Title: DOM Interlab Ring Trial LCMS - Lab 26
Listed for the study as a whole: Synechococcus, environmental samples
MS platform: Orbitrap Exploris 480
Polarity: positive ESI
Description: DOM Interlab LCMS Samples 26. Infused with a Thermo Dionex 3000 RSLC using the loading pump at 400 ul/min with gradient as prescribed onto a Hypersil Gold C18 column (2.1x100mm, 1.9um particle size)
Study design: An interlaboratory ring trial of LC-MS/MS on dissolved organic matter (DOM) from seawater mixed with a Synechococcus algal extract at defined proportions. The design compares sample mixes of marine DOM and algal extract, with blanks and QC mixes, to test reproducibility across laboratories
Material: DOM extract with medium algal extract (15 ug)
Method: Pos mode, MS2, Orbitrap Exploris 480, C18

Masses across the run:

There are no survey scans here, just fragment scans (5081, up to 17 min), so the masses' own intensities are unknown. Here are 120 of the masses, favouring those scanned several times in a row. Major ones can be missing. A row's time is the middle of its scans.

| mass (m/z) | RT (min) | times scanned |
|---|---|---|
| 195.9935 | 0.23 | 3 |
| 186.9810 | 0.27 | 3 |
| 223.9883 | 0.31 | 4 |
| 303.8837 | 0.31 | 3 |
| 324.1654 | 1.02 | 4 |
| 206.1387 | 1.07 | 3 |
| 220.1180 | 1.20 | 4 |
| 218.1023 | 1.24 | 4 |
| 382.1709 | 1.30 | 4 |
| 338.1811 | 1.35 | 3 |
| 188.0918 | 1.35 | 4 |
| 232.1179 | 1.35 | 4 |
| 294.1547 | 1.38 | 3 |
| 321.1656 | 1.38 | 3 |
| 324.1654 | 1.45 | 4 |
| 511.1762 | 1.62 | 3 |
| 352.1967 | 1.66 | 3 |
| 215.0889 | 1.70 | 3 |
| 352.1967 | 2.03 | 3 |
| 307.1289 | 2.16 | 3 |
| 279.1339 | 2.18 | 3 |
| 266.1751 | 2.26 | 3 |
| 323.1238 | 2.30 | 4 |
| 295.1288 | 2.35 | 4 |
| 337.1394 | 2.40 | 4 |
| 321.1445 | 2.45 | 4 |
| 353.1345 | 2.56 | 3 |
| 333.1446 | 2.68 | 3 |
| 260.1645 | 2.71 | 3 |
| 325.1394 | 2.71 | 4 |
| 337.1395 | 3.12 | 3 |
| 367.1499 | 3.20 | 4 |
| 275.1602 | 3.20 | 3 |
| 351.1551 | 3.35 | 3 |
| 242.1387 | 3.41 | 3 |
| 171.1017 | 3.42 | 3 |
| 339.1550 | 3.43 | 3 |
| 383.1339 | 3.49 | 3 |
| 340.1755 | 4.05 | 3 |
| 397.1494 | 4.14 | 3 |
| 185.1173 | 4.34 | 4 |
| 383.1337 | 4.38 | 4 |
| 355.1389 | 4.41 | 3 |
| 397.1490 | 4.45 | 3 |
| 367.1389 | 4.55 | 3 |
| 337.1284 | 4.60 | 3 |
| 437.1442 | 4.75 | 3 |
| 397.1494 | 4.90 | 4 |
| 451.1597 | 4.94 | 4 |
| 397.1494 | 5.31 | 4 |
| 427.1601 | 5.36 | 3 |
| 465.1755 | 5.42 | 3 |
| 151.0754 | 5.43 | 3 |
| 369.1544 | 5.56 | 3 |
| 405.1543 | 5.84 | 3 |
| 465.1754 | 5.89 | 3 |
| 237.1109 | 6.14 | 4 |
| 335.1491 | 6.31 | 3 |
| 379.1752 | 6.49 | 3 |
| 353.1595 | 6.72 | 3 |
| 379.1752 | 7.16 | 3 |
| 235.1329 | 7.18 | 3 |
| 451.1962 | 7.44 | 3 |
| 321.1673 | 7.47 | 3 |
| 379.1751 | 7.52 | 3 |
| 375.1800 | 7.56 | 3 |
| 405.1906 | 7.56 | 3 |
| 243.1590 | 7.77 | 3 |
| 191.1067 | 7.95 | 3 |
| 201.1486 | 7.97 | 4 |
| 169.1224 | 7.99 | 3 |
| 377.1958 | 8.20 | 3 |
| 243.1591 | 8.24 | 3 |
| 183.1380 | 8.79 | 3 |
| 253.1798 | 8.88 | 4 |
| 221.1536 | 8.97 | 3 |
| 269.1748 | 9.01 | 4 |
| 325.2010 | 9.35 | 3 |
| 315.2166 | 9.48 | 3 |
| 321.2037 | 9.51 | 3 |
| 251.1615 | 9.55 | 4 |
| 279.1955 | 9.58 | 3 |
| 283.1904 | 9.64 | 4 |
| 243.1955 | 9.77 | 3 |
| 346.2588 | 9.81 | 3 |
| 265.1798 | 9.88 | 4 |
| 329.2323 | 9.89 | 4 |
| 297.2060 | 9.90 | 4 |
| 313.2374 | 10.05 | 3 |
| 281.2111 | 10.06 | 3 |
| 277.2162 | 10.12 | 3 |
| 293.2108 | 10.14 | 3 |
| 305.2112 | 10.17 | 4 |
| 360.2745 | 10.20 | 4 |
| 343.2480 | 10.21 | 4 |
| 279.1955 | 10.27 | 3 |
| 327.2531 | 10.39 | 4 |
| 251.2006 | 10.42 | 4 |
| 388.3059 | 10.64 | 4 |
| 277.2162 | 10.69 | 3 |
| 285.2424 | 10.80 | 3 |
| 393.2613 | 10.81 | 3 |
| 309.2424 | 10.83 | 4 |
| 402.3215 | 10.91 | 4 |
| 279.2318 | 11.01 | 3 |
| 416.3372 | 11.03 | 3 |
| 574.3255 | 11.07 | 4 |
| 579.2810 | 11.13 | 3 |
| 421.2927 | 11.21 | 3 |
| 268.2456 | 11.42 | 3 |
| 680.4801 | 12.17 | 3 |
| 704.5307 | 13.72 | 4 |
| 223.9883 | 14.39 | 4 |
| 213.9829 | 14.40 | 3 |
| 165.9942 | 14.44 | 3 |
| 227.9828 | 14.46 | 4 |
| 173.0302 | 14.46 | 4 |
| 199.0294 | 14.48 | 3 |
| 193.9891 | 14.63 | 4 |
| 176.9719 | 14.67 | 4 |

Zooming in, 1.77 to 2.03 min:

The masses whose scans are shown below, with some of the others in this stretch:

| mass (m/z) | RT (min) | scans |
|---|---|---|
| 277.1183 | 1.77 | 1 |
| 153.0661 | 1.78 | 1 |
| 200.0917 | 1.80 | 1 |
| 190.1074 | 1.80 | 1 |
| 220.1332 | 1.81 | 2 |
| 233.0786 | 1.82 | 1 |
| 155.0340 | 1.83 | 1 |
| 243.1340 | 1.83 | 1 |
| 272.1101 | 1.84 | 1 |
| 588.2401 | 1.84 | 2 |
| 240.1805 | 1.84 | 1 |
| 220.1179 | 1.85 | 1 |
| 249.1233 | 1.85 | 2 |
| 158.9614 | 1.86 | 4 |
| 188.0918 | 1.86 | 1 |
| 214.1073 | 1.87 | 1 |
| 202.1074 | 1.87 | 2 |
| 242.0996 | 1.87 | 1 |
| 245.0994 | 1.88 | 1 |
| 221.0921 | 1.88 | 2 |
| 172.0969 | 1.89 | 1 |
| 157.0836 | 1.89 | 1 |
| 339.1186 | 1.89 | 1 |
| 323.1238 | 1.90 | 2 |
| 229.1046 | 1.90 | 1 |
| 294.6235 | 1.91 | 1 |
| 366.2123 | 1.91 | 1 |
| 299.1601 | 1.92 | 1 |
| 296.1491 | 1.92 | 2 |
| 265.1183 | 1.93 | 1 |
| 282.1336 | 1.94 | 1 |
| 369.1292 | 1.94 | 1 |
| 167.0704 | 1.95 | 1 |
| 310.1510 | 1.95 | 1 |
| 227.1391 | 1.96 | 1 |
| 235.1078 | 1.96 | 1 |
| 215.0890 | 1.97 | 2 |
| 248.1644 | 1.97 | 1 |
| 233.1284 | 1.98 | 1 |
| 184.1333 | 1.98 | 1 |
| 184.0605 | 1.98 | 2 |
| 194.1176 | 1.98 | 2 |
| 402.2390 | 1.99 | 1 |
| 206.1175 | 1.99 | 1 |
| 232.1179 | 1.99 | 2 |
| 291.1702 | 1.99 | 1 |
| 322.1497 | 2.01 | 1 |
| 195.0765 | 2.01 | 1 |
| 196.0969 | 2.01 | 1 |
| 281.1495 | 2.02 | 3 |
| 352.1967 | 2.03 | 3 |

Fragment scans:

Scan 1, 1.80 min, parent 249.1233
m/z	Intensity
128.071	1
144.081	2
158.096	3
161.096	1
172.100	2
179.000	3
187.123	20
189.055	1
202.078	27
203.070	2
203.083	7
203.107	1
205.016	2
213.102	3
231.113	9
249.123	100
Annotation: Best ion formula, uncertain: C13H17N2O3+.

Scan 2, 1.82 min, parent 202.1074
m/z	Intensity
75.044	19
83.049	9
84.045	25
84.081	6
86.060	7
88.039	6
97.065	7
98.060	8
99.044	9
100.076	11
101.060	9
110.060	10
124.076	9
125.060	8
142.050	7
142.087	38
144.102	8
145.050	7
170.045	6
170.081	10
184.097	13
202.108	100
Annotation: The ion is C9H16NO4+.
Peak assignments: 202.108 = C9H16NO4+ (precursor); 184.097 = C9H14NO3+; 170.081 = C8H12NO3+; 145.050 = C6H9O4+; 144.102 = C7H14NO2+; 142.087 = C7H12NO2+; 142.050 = C6H8NO3+; 125.060 = C7H9O2+; 124.076 = C7H10NO+; 110.060 = C6H8NO+; 101.060 = C5H9O2+; 100.076 = C5H10NO+; 99.044 = C5H7O2+; 98.060 = C5H8NO+; 97.065 = C6H9O+; 88.039 = C3H6NO2+; 86.060 = C4H8NO+; 84.081 = C5H10N+; 84.045 = C4H6NO+; 83.049 = C5H7O+; 75.044 = C3H7O2+

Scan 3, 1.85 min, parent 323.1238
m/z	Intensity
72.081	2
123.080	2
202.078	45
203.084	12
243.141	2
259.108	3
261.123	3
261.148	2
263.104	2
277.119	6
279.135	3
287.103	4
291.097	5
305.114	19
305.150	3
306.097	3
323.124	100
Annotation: Best ion formula, uncertain: C15H19N2O6+. The call may need more than this one scan.

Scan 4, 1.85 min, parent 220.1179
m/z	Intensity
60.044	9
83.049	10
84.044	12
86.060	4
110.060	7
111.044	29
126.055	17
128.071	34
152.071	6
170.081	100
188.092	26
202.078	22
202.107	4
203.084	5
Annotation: Ion C9H18NO5+, likely [M+H]+ of C9H17NO5; structure open.
Peak assignments: 202.107 = C9H16NO4+; 188.092 = C8H14NO4+; 170.081 = C8H12NO3+; 152.071 = C8H10NO2+; 128.071 = C6H10NO2+; 126.055 = C6H8NO2+; 111.044 = C6H7O2+; 110.060 = C6H8NO+; 86.060 = C4H8NO+; 84.044 = C4H6NO+; 83.049 = C5H7O+; 60.044 = C2H6NO+

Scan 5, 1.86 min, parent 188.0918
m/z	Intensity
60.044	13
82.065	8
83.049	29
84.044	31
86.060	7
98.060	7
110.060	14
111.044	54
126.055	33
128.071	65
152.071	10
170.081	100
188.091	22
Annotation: The ion is C8H14NO4+. May be an in-source fragment.
Peak assignments: 188.091 = C8H14NO4+ (precursor); 170.081 = C8H12NO3+; 152.071 = C8H10NO2+; 128.071 = C6H10NO2+; 126.055 = C6H8NO2+; 111.044 = C6H7O2+; 110.060 = C6H8NO+; 98.060 = C5H8NO+; 86.060 = C4H8NO+; 84.044 = C4H6NO+; 83.049 = C5H7O+; 82.065 = C5H8N+; 60.044 = C2H6NO+

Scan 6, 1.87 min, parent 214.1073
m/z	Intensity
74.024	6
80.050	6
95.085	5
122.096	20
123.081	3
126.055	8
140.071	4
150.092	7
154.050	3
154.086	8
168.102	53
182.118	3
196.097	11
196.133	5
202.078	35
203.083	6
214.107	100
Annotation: [M+H]+ of C10H15NO4; a weak lead is kainic acid, C=C(C)C1CNC(C(=O)O)C1CC(=O)O or something close to it.
Peak assignments: 214.107 = C10H16NO4+ (precursor); 196.097 = C10H14NO3+; 168.102 = C9H14NO2+; 154.086 = C8H12NO2+; 154.050 = C7H8NO3+; 150.092 = C9H12NO+; 140.071 = C7H10NO2+; 126.055 = C6H8NO2+; 123.081 = C8H11O+; 122.096 = C8H12N+; 95.085 = C7H11+; 80.050 = C5H6N+; 74.024 = C2H4NO2+
Ranked candidates for C10H15NO4 [M+H]+: 48% kainic acid, C=C(C)C1CNC(C(=O)O)C1CC(=O)O; 7% CC1(C)OC(=O)CC2C(C(=O)O)NCC21; 5% O=C(O)CC1C(C(=O)O)NCC1C1CC1; 40% none of these

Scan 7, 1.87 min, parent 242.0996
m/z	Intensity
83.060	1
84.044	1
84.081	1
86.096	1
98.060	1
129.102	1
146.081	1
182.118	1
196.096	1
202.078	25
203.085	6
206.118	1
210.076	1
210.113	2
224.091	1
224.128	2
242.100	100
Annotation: Comes out with scan 4, and the two masses fit one molecule, C9H17NO5, as [M+H]+ there and [M+Na]+ here. So this ion is probably C9H17NNaO5+.

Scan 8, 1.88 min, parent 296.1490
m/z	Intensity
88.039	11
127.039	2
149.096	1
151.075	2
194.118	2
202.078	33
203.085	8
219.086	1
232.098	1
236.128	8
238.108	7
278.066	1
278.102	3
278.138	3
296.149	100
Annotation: The ion is C15H22NO5+. A better scan would help confirm this.

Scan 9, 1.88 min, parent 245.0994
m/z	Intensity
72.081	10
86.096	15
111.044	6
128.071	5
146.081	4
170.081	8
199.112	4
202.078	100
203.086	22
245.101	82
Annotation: Small ions: 170.081 C8H12NO3+, 128.071 C6H10NO2+, 86.096 C5H12N+, 72.081 C4H10N+. No formula scored well. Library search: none.

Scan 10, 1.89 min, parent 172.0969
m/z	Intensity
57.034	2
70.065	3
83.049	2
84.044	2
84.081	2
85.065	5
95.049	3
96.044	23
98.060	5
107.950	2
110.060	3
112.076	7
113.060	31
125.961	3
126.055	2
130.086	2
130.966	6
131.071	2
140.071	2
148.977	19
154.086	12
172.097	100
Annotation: The ion is C8H14NO3+.
Peak assignments: 172.097 = C8H14NO3+ (precursor); 154.086 = C8H12NO2+; 140.071 = C7H10NO2+; 131.071 = C6H11O3+; 130.086 = C6H12NO2+; 126.055 = C6H8NO2+; 113.060 = C6H9O2+; 112.076 = C6H10NO+; 110.060 = C6H8NO+; 98.060 = C5H8NO+; 96.044 = C5H6NO+; 95.049 = C6H7O+; 85.065 = C5H9O+; 84.081 = C5H10N+; 84.044 = C4H6NO+; 83.049 = C5H7O+; 70.065 = C4H8N+; 57.034 = C3H5O+

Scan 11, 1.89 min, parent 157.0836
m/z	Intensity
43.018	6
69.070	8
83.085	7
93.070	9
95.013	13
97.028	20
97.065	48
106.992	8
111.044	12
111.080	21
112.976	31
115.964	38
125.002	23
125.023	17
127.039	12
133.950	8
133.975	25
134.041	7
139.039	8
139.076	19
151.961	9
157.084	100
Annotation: Small ions: 111.044 C6H7O2+, 97.028 C5H5O2+. No formula scored well. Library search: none.

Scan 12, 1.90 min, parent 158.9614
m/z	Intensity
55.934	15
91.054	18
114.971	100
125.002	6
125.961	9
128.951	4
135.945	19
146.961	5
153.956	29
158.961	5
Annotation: Reads as salt cluster ion.

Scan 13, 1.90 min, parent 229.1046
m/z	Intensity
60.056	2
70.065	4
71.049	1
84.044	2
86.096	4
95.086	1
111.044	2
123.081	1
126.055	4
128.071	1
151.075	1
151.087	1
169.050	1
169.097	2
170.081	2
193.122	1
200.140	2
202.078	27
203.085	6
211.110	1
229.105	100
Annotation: Small ions: 170.081 C8H12NO3+, 169.097 C8H13N2O2+, 86.096 C5H12N+, 84.044 C4H6NO+, 70.065 C4H8N+. No formula scored well. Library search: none.

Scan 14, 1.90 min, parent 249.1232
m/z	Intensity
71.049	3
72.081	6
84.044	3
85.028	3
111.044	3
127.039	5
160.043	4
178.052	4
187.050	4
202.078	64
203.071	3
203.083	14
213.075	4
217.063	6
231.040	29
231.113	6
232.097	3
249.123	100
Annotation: Best ion formula, uncertain: C13H17N2O3+. A better scan would help confirm this.

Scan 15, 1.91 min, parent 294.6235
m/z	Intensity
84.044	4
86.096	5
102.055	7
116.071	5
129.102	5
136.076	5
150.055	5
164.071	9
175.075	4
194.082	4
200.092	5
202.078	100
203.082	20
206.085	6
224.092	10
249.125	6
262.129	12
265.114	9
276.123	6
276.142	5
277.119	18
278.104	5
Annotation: No formula scored well. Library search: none.

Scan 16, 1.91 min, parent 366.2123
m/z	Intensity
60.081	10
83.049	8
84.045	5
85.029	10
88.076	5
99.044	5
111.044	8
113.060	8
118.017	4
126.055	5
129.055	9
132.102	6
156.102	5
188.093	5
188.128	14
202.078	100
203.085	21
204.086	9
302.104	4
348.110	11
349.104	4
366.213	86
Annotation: Small ions: 156.102 C8H14NO2+, 132.102 C6H14NO2+, 129.055 C6H9O3+, 113.060 C6H9O2+, 111.044 C6H7O2+, 88.076 C4H10NO+, 85.029 C4H5O2+, 84.045 C4H6NO+, 83.049 C5H7O+, 60.081 C3H10N+. No formula scored well. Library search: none.

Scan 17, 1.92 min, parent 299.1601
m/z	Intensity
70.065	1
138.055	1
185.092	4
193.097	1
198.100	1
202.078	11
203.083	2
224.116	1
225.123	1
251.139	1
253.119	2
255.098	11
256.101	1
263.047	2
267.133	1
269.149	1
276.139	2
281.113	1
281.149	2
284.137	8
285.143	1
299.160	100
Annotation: Ion C14H23N2O5+, likely [M+H]+ of C14H22N2O5; structure open.
Peak assignments: 299.160 = C14H23N2O5+ (precursor); 284.137 = C13H20N2O5+•; 281.149 = C14H21N2O4+; 269.149 = C13H21N2O4+; 267.133 = C13H19N2O4+; 255.098 = C11H15N2O5+; 253.119 = C12H17N2O4+; 251.139 = C13H19N2O3+; 225.123 = C11H17N2O3+; 224.116 = C11H16N2O3+•; 193.097 = C10H13N2O2+; 185.092 = C8H13N2O3+; 138.055 = C7H8NO2+; 70.065 = C4H8N+

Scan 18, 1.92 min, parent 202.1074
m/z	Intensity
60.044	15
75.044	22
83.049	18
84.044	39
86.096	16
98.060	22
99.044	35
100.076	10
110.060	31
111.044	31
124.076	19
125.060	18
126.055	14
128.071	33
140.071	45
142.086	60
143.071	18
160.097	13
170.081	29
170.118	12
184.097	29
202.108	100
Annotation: Appears at about the same time as scan 4, and together they fit one molecule, C9H17NO5, as [M+H]+ there and [M+H-H2O]+ here. The ion is then C9H16NO4+.
Peak assignments: 202.108 = C9H16NO4+ (precursor); 184.097 = C9H14NO3+; 170.081 = C8H12NO3+; 160.097 = C7H14NO3+; 143.071 = C7H11O3+; 142.086 = C7H12NO2+; 140.071 = C7H10NO2+; 128.071 = C6H10NO2+; 126.055 = C6H8NO2+; 125.060 = C7H9O2+; 124.076 = C7H10NO+; 111.044 = C6H7O2+; 110.060 = C6H8NO+; 100.076 = C5H10NO+; 99.044 = C5H7O2+; 98.060 = C5H8NO+; 86.096 = C5H12N+; 84.044 = C4H6NO+; 83.049 = C5H7O+; 75.044 = C3H7O2+; 60.044 = C2H6NO+

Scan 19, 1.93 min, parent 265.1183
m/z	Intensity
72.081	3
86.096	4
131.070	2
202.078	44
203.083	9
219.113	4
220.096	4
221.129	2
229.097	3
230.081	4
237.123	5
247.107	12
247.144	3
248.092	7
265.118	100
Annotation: Best ion formula, uncertain: C13H17N2O4+.

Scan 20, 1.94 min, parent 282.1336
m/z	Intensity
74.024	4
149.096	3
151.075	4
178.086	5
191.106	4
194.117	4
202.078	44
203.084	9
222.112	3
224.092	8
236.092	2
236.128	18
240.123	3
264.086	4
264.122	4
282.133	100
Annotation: Ion C14H20NO5+, likely [M+H]+ of C14H19NO5; structure open.

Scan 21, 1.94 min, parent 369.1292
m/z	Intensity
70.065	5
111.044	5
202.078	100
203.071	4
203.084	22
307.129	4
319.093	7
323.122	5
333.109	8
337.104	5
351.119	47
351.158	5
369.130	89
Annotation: C16H21N2O8+ fits the precursor's mass; [M+H]+ of C16H20N2O8. Structure not assigned.
Peak assignments: 369.130 = C16H21N2O8+ (precursor); 351.119 = C16H19N2O7+; 337.104 = C15H17N2O7+; 333.109 = C16H17N2O6+; 319.093 = C15H15N2O6+; 307.129 = C15H19N2O5+; 111.044 = C6H7O2+; 70.065 = C4H8N+

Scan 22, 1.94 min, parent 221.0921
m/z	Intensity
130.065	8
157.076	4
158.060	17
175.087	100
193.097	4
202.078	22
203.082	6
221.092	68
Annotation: [M+H]+ of C11H12N2O3; best candidate, uncertain: Oxindolylalanine, NC(CC1C(=O)Nc2ccccc21)C(=O)O.
Peak assignments: 221.092 = C11H13N2O3+ (precursor); 193.097 = C10H13N2O2+; 175.087 = C10H11N2O+; 158.060 = C10H8NO+; 157.076 = C10H9N2+; 130.065 = C9H8N+
Ranked candidates for C11H12N2O3 [M+H]+: 63% Oxindolylalanine, NC(CC1C(=O)Nc2ccccc21)C(=O)O; 4% O=C(O)C1CC2c3ccccc3NOC2N1; 4% 2-(3-amino-2-oxo-3,4-dihydro-1H-quinolin-4-yl)acetic acid, NC1C(=O)Nc2ccccc2C1CC(=O)O; 3% O=C(O)C1CC2(O)c3ccccc3NC2N1; 26% none of these

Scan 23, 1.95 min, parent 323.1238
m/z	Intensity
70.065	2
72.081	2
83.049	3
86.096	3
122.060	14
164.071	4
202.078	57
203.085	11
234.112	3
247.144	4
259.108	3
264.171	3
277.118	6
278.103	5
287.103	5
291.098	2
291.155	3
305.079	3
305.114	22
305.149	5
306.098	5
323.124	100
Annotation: Best ion formula, uncertain: C15H19N2O6+. A better scan would help confirm this.

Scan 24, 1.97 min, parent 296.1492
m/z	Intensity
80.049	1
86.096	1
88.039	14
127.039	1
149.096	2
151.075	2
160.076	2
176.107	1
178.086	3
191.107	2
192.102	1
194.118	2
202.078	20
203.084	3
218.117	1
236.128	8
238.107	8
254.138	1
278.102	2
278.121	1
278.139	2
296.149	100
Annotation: The ion is C15H22NO5+. A better scan would help confirm this.
Peak assignments: 296.149 = C15H22NO5+ (precursor); 278.139 = C15H20NO4+; 254.138 = C13H20NO4+; 238.107 = C12H16NO4+; 236.128 = C13H18NO3+; 218.117 = C13H16NO2+; 194.118 = C11H16NO2+; 192.102 = C11H14NO2+; 191.107 = C12H15O2+; 178.086 = C10H12NO2+; 176.107 = C11H14NO+; 160.076 = C10H10NO+; 151.075 = C9H11O2+; 149.096 = C10H13O+; 127.039 = C6H7O3+; 88.039 = C3H6NO2+; 86.096 = C5H12N+; 80.049 = C5H6N+

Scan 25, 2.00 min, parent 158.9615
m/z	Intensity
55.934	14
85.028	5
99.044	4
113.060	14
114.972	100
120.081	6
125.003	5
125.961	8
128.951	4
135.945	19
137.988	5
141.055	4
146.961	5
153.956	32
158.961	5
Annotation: Reads as salt cluster ion.

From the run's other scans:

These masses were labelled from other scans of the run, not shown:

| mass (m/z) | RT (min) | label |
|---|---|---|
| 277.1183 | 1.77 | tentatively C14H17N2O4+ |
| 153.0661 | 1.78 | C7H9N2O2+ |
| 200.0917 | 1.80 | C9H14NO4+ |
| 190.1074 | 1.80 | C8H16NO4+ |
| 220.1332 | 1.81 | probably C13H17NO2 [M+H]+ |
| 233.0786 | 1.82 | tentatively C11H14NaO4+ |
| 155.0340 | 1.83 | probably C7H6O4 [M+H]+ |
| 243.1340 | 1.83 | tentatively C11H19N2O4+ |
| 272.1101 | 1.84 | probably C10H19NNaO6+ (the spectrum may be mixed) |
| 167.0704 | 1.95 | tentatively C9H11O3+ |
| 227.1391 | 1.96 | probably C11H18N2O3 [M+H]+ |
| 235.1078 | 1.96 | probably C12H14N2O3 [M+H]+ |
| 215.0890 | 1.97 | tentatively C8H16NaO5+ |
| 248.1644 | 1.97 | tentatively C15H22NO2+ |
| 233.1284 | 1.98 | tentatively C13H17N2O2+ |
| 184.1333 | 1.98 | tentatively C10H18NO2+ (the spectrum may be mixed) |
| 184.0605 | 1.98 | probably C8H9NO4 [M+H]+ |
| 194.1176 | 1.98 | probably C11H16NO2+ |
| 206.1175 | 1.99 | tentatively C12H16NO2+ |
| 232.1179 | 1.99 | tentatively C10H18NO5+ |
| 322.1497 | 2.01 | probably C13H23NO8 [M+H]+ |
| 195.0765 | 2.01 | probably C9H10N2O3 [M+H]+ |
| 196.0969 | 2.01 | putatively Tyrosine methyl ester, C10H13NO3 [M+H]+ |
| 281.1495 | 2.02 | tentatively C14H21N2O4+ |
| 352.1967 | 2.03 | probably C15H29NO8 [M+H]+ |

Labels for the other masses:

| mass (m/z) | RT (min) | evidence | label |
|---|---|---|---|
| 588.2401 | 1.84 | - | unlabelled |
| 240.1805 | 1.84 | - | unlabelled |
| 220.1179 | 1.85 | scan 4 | probably C9H17NO5 [M+H]+ |
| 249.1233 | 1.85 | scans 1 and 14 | tentatively C13H17N2O3+ |
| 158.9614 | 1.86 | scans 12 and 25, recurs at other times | probably a salt cluster ion (perhaps background, or a peak's tail) |
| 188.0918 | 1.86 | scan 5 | C8H14NO4+ |
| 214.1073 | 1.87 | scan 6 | tentatively kainic acid or an isomer, C10H15NO4 [M+H]+ |
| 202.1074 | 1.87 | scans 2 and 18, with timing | probably [M+H-H2O]+ of the molecule that gives 220.1179 (C9H17NO5) |
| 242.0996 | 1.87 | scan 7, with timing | probably [M+Na]+ of the molecule that gives 220.1179 (C9H17NO5) |
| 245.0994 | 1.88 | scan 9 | unlabelled |
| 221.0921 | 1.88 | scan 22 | tentatively Oxindolylalanine, C11H12N2O3 [M+H]+ |
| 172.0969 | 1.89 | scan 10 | C8H14NO3+ |
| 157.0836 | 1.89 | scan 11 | unlabelled |
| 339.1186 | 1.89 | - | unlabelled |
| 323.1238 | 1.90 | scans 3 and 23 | tentatively C15H19N2O6+ |
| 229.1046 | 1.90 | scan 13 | unlabelled |
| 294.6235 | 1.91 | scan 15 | unlabelled |
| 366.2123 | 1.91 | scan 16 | unlabelled |
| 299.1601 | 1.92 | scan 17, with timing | probably [M+NH4]+ of the molecule that gives 282.1336 (C14H19NO5) |
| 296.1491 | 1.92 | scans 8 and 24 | probably C15H22NO5+ |
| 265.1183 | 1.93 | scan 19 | tentatively C13H17N2O4+ |
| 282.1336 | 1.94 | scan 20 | probably C14H19NO5 [M+H]+ |
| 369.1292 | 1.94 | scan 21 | probably C16H20N2O8 [M+H]+ |
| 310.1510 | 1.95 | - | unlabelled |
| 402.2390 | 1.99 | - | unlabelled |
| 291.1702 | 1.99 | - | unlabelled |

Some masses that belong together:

- At 1.85 min, 3 masses probably come from one molecule, C9H17NO5: 220.1179 [M+H]+, 242.0996 [M+Na]+ and 202.1074 [M+H-H2O]+.
- At 1.94 min, 2 masses probably come from one molecule, C14H19NO5: 282.1336 [M+H]+ and 299.1601 [M+NH4]+.